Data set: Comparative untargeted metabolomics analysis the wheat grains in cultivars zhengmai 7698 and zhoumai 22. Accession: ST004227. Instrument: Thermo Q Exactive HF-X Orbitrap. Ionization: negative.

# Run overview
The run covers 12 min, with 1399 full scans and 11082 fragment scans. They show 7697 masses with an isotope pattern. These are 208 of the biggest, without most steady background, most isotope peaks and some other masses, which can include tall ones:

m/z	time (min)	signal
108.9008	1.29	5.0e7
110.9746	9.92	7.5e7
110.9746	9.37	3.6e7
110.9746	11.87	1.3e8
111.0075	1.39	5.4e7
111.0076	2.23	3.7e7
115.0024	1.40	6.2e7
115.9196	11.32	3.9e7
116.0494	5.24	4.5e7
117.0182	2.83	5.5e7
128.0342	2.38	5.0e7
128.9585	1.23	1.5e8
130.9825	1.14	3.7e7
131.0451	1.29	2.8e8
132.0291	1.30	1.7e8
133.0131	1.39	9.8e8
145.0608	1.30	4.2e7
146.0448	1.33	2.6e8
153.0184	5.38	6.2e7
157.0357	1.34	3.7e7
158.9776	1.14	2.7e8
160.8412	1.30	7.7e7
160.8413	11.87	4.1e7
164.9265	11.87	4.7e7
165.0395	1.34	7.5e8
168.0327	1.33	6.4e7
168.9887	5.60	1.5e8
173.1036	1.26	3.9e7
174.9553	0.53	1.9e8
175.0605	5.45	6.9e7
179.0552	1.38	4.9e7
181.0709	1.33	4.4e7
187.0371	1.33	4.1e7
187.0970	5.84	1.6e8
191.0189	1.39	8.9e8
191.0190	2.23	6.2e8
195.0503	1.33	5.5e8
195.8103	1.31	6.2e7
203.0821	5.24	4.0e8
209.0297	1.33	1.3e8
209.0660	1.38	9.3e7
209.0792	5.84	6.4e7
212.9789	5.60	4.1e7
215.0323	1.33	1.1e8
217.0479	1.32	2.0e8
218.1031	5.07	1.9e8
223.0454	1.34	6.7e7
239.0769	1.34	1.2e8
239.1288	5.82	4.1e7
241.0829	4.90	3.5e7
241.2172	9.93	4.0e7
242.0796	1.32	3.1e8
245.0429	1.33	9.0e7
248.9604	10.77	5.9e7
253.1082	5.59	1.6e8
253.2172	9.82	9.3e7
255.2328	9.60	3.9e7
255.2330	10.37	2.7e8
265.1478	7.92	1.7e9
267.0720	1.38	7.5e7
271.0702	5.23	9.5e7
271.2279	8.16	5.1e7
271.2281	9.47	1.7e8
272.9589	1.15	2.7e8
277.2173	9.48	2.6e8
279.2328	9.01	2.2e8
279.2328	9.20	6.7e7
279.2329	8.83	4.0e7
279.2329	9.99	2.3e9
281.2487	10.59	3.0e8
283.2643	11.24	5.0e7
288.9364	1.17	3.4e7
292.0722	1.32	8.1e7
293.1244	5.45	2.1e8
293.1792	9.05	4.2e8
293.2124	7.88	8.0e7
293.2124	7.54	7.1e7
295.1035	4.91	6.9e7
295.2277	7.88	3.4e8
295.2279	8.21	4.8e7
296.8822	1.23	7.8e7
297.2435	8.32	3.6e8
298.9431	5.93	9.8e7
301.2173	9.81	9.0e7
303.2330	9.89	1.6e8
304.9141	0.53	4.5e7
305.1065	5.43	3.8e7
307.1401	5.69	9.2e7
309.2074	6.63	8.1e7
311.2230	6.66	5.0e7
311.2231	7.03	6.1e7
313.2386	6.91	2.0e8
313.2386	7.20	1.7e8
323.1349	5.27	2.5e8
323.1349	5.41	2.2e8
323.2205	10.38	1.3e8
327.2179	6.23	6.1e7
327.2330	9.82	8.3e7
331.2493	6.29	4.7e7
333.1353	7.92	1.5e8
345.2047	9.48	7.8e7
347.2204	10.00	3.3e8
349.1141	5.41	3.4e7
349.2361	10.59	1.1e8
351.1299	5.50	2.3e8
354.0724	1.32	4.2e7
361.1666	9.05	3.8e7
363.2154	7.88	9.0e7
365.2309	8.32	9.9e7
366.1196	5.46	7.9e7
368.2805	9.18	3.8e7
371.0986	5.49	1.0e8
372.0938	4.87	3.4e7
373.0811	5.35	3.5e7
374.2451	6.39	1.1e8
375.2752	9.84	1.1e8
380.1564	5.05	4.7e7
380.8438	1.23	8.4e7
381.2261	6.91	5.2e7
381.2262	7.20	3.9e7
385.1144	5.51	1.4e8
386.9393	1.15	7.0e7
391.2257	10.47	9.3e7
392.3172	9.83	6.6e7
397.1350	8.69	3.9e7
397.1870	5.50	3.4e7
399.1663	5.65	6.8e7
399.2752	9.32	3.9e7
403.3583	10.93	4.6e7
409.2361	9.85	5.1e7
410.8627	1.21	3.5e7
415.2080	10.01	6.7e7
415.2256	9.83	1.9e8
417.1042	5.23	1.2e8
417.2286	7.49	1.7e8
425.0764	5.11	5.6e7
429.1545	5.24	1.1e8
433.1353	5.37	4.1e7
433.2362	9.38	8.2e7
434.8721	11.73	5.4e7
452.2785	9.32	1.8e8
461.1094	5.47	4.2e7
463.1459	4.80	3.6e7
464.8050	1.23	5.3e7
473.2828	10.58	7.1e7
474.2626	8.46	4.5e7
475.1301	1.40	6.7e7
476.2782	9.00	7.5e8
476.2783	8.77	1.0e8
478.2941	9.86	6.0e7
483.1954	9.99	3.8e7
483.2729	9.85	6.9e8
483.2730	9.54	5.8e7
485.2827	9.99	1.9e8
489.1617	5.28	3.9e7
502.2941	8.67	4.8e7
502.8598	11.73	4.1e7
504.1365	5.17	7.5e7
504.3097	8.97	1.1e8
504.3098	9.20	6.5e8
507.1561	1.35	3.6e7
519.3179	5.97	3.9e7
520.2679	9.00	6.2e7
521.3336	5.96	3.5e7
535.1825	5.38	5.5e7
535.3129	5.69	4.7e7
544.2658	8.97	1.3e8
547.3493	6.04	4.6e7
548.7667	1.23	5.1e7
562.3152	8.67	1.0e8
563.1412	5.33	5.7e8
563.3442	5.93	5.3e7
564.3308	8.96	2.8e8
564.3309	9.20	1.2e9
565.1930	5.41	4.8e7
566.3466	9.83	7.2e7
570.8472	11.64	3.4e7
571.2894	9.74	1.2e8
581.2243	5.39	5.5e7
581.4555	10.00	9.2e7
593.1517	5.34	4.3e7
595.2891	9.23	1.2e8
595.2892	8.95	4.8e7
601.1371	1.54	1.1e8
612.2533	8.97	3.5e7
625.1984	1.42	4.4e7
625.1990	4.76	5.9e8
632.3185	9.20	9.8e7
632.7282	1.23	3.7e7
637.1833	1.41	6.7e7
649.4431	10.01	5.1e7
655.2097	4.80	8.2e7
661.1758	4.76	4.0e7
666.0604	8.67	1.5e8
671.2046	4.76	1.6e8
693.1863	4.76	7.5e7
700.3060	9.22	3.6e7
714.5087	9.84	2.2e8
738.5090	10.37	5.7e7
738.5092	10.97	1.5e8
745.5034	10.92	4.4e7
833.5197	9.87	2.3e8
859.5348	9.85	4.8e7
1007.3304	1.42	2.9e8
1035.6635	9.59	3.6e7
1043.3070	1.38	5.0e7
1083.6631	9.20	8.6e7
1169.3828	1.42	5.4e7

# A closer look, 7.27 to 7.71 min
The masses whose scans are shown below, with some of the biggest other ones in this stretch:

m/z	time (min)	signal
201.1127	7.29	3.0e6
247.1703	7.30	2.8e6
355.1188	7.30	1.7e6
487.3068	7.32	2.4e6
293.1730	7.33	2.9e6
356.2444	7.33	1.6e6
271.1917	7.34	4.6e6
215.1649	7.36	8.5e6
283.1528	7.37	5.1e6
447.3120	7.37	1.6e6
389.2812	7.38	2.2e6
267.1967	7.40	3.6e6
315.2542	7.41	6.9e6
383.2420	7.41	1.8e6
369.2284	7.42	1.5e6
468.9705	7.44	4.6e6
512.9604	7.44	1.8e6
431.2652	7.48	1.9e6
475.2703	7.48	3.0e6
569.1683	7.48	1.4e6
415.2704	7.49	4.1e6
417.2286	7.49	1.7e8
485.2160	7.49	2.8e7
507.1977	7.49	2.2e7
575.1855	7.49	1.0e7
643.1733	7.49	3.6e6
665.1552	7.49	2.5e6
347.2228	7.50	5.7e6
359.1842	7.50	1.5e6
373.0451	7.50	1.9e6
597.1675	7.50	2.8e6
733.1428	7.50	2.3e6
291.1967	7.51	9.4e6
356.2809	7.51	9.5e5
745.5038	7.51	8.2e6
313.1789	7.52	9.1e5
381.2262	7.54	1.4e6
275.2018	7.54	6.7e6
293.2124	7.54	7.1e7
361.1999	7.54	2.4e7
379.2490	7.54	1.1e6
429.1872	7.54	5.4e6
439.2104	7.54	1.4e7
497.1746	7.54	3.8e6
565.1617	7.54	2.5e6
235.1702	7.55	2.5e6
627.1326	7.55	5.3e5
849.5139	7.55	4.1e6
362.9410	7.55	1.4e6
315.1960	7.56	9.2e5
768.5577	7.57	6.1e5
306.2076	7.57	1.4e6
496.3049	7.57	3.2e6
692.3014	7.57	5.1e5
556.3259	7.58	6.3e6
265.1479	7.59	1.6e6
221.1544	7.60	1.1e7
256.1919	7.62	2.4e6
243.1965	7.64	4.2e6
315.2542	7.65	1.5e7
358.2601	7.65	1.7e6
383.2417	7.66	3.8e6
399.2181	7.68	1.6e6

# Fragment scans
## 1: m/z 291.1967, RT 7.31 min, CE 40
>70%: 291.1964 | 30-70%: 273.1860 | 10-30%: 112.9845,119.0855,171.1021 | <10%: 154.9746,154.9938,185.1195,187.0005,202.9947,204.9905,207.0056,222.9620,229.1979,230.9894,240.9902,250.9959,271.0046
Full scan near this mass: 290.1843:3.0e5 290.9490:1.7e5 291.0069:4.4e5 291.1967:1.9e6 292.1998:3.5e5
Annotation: Likely formula C18H28O3 ([M-H]-, ion C18H27O3-).

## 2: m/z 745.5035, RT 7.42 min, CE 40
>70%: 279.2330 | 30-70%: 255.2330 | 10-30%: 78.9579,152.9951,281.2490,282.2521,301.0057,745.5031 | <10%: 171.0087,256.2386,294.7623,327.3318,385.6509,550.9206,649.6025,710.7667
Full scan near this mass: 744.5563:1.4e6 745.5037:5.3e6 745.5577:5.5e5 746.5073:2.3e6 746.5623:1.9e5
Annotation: PG 16:0_18:2, C40H75O10P, [M-H]-; phosphatidylglycerol (or its isomer BMP) by its class-specific fragments.
Fragment ions: 78.9579 O3P-; 152.9951 C3H6O5P-; 745.5031 C40H74O10P- precursor

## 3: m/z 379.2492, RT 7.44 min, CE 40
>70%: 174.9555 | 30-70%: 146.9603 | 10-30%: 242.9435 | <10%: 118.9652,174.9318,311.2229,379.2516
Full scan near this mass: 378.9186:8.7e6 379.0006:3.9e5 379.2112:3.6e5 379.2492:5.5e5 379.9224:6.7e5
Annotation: Best ion formula, uncertain: C22H35O5-. Some main peaks are unassigned, so the spectrum may be mixed. The spectrum may be mixed.

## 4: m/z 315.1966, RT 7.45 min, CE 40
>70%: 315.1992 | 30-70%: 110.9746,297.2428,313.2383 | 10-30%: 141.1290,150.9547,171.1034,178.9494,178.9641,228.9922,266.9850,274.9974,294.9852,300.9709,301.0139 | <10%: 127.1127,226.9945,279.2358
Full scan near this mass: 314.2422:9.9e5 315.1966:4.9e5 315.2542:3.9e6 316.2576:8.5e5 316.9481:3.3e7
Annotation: Best ion formula, uncertain: C20H27O3-. Another ion of the same compound would help confirm this. The spectrum may be mixed.

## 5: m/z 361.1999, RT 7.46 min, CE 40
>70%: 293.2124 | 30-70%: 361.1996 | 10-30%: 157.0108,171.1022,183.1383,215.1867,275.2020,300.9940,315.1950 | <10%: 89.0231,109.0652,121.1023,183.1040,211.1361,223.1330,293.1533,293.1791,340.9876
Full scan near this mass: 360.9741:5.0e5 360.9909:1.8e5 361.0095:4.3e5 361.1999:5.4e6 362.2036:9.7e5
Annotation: The ion is C19H30NaO5-. Another ion of the same compound would help confirm this.

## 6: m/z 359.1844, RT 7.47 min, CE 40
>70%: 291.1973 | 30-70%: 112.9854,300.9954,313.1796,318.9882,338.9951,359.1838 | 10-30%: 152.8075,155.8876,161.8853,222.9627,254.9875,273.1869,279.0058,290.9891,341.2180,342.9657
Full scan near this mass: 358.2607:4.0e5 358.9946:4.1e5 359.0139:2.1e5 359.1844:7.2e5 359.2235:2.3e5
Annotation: Elutes with scan 1, and together they fit one molecule, C18H28O3, as [M-H]- there and [M-H+HCOONa]- here. That would make the ion C19H28NaO5-.

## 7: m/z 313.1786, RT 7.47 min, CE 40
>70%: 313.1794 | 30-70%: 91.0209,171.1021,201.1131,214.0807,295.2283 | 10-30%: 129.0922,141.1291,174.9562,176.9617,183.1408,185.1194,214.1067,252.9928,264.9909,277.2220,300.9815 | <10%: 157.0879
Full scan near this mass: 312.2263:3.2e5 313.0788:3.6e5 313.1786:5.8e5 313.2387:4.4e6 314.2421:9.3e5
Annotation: Appears at about the same time as scan 1, and together they fit one molecule, C18H28O3, as [M-H]- there and [M+Na-2H]- here. So this ion is probably C18H26NaO3-.

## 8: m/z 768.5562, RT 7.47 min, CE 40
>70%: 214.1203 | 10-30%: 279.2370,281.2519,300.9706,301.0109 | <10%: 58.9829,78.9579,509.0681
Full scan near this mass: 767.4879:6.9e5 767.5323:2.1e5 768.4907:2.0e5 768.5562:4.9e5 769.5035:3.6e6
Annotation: A weak lead: PE 38:3, C43H80NO8P, [M-H]-.
Fragment ions: 78.9579 O3P-; 214.1203 C7H21NO4P-; 301.0109 C11H10O8P-

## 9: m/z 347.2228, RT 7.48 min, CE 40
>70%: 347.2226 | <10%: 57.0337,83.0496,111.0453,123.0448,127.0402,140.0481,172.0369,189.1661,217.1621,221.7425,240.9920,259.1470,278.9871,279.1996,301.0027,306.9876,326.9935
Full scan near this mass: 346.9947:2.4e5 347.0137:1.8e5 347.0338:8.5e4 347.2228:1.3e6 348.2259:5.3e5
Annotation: Best ion formula, uncertain: C21H31O4-. This scan alone may not settle the call.

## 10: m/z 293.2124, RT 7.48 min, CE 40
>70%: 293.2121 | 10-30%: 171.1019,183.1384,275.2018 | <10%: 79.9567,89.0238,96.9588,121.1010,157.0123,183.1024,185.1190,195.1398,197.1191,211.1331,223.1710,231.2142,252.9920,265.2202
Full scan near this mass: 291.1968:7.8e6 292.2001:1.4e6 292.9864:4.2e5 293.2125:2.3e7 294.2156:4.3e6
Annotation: The ion is C18H29O3-.
Fragment ions: 89.0238 C3H5O3-; 121.1010 C9H13- loss of C9H16O3; 171.1019 C9H15O3- loss of C9H14; 183.1024 C10H15O3- loss of C8H14; 183.1384 C11H19O2- loss of C7H10O; 211.1331 C12H19O3- loss of C6H10; 293.2121 C18H29O3- precursor

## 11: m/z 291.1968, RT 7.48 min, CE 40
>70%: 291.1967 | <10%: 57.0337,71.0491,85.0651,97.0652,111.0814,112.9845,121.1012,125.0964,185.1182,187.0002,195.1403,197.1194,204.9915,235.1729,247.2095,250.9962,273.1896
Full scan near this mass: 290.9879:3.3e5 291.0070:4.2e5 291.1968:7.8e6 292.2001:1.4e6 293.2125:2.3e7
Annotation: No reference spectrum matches. No formula scored well.

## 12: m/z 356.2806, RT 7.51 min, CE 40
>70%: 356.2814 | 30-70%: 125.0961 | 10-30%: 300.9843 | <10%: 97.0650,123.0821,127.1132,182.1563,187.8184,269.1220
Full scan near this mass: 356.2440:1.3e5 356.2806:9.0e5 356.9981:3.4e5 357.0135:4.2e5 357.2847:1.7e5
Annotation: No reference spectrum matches. No formula scored well. The spectrum may be mixed.

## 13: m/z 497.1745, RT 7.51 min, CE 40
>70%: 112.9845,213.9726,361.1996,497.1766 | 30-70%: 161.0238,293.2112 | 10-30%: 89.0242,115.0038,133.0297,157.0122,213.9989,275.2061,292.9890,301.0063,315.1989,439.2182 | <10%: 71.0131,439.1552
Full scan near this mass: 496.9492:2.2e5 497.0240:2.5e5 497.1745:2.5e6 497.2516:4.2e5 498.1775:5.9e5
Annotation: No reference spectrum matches. No formula scored well.

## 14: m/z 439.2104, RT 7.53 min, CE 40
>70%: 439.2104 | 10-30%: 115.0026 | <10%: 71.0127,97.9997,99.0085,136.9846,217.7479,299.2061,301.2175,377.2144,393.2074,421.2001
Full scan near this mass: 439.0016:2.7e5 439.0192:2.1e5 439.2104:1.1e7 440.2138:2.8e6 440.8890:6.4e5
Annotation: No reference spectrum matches. No formula scored well.

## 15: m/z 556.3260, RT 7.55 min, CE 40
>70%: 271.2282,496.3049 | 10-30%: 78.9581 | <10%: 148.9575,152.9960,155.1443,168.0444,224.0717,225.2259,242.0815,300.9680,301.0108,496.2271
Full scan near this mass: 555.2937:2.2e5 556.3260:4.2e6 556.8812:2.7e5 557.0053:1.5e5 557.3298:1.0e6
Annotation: Best ion formula, uncertain: C25H51NO10P-. Another ion of the same compound would help confirm this.

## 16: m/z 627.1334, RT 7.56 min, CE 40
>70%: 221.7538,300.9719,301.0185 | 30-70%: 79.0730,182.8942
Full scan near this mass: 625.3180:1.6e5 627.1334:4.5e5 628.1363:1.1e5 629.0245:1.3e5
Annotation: Reads as inorganic or metal-containing ion.

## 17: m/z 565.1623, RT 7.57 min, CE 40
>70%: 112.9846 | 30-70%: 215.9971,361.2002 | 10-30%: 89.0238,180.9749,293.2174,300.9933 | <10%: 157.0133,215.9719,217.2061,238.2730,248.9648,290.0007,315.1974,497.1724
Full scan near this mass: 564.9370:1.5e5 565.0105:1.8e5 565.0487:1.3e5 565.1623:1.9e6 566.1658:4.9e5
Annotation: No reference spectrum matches. No formula scored well.

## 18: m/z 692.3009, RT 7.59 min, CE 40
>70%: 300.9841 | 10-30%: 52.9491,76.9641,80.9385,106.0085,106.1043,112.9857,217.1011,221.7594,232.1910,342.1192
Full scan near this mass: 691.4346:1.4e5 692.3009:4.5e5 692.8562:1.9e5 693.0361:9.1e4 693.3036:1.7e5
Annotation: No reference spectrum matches. Tentative formulas, best first: C40H45F3NO4S-, score 0.17.

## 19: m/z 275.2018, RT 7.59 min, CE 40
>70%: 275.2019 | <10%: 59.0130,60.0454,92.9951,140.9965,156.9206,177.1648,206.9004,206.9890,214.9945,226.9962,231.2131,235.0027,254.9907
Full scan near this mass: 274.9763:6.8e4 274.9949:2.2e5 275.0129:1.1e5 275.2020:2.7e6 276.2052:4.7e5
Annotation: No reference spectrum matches. No formula scored well.

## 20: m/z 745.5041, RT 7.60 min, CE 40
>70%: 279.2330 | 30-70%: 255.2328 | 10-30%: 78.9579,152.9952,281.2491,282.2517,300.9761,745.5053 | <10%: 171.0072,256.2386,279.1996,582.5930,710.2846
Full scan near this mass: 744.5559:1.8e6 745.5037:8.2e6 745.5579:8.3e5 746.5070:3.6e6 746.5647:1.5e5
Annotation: Fragments are those of a phosphatidylglycerol (or its isomer BMP). Mass fits PG 16:0_18:2, C40H75O10P, as [M-H]-.
Fragment ions: 78.9579 O3P-; 152.9952 C3H6O5P-; 745.5053 C40H74O10P- precursor

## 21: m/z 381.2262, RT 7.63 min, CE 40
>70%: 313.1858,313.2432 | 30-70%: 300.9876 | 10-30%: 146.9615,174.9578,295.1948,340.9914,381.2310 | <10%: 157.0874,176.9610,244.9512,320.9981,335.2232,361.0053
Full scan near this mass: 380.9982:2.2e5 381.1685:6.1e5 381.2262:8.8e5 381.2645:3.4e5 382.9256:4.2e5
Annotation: Best ion formula, uncertain: C19H34NaO6-. Another ion of the same compound would help confirm this. Some main peaks are unassigned, so the spectrum may be mixed. The spectrum may be mixed.

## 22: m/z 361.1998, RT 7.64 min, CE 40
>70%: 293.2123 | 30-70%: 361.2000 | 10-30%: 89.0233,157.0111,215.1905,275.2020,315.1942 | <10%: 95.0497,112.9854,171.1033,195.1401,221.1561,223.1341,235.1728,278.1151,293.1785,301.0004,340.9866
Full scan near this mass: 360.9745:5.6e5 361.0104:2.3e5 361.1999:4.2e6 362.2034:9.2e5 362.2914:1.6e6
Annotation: Best ion formula, uncertain: C19H30NaO5-. Another ion of the same compound would help confirm this.

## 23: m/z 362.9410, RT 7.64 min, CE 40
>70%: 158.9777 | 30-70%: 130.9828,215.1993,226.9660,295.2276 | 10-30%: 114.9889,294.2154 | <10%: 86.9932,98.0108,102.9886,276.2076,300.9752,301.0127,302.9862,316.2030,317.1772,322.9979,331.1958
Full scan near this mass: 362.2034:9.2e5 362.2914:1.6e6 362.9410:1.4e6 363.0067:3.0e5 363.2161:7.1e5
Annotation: Reads as inorganic or metal-containing ion. The spectrum may be mixed.

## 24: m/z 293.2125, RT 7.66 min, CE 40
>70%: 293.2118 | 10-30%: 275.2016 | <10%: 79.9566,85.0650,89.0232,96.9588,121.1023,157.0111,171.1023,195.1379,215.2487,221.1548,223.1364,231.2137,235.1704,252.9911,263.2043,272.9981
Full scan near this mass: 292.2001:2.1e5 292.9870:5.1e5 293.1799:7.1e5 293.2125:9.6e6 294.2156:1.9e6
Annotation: The ion is C18H29O3-.

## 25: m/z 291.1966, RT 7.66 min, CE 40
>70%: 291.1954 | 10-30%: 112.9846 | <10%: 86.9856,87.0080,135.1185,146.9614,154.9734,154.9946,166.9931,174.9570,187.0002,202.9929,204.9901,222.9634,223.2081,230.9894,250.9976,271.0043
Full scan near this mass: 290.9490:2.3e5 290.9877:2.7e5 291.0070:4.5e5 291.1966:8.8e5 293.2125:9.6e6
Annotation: Best ion formula, uncertain: C18H27O3-. This scan alone may not settle the call. The spectrum may be mixed.

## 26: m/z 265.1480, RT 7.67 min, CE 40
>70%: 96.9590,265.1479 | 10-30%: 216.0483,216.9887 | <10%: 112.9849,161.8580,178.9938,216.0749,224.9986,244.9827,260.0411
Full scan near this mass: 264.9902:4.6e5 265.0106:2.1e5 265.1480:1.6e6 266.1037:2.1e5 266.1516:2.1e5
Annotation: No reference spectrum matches. Tentative formulas, best first: C12H25O4S-, score 0.41.

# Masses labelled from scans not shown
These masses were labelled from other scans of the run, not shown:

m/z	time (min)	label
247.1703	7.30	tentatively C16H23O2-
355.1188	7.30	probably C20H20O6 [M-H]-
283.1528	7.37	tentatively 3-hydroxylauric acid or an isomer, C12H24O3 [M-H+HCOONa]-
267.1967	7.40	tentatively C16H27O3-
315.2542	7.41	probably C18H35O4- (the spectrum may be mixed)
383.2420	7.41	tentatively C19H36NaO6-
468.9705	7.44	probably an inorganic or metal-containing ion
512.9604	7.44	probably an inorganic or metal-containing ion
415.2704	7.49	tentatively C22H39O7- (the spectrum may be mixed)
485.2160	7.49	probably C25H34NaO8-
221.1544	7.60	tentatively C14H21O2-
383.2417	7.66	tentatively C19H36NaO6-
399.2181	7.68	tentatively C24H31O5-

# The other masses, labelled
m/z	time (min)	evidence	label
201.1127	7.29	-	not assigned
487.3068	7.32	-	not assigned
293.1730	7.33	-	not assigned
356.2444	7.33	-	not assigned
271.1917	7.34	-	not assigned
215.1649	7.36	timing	probably [M-H]- of the molecule that gives 283.1528 (tentatively 3-hydroxylauric acid or an isomer)
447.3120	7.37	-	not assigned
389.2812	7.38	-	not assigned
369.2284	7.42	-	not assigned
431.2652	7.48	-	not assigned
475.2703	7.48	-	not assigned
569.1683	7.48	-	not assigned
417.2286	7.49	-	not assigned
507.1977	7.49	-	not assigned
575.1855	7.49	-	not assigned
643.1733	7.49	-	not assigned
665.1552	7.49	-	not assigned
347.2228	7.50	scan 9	tentatively C21H31O4-
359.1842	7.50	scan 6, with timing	probably [M-H+HCOONa]- of the molecule that gives 291.1967 (C18H28O3)
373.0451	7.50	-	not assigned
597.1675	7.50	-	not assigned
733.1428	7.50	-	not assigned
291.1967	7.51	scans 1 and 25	probably C18H28O3 [M-H]-
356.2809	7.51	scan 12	not assigned
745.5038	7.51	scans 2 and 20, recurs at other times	PG 16:0_18:2 or its isomer BMP, C40H75O10P [M-H]- (perhaps background, or a peak's tail)
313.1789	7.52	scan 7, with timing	probably [M+Na-2H]- of the molecule that gives 291.1967 (C18H28O3)
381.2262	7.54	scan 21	tentatively C19H34NaO6- (the spectrum may be mixed)
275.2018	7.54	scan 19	not assigned
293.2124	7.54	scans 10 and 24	C18H29O3-
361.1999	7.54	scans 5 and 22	probably C19H30NaO5-
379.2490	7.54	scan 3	tentatively C22H35O5- (the spectrum may be mixed)
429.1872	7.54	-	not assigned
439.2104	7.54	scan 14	not assigned
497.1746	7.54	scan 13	not assigned
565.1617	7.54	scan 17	not assigned
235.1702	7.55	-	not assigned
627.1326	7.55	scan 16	probably an inorganic or metal-containing ion
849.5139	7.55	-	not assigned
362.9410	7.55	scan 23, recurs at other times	probably an inorganic or metal-containing ion (perhaps background, or a peak's tail)
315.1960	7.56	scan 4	tentatively C20H27O3- (the spectrum may be mixed)
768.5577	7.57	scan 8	tentatively PE 38:3, C43H80NO8P [M-H]-
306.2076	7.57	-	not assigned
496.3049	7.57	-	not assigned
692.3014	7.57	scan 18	not assigned
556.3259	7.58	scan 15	tentatively C25H51NO10P-
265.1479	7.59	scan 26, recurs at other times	not assigned (perhaps background, or a peak's tail)
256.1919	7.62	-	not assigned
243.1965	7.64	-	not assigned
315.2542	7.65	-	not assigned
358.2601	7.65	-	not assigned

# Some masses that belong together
- At 7.37 min, 2 masses probably come from one molecule, tentatively 3-hydroxylauric acid or an isomer (C12H24O3): 283.1528 [M-H+HCOONa]- and 215.1649 [M-H]-.
- At 7.51 min, 3 masses probably come from one molecule, C18H28O3: 291.1967 [M-H]-, 313.1789 [M+Na-2H]- and 359.1842 [M-H+HCOONa]-.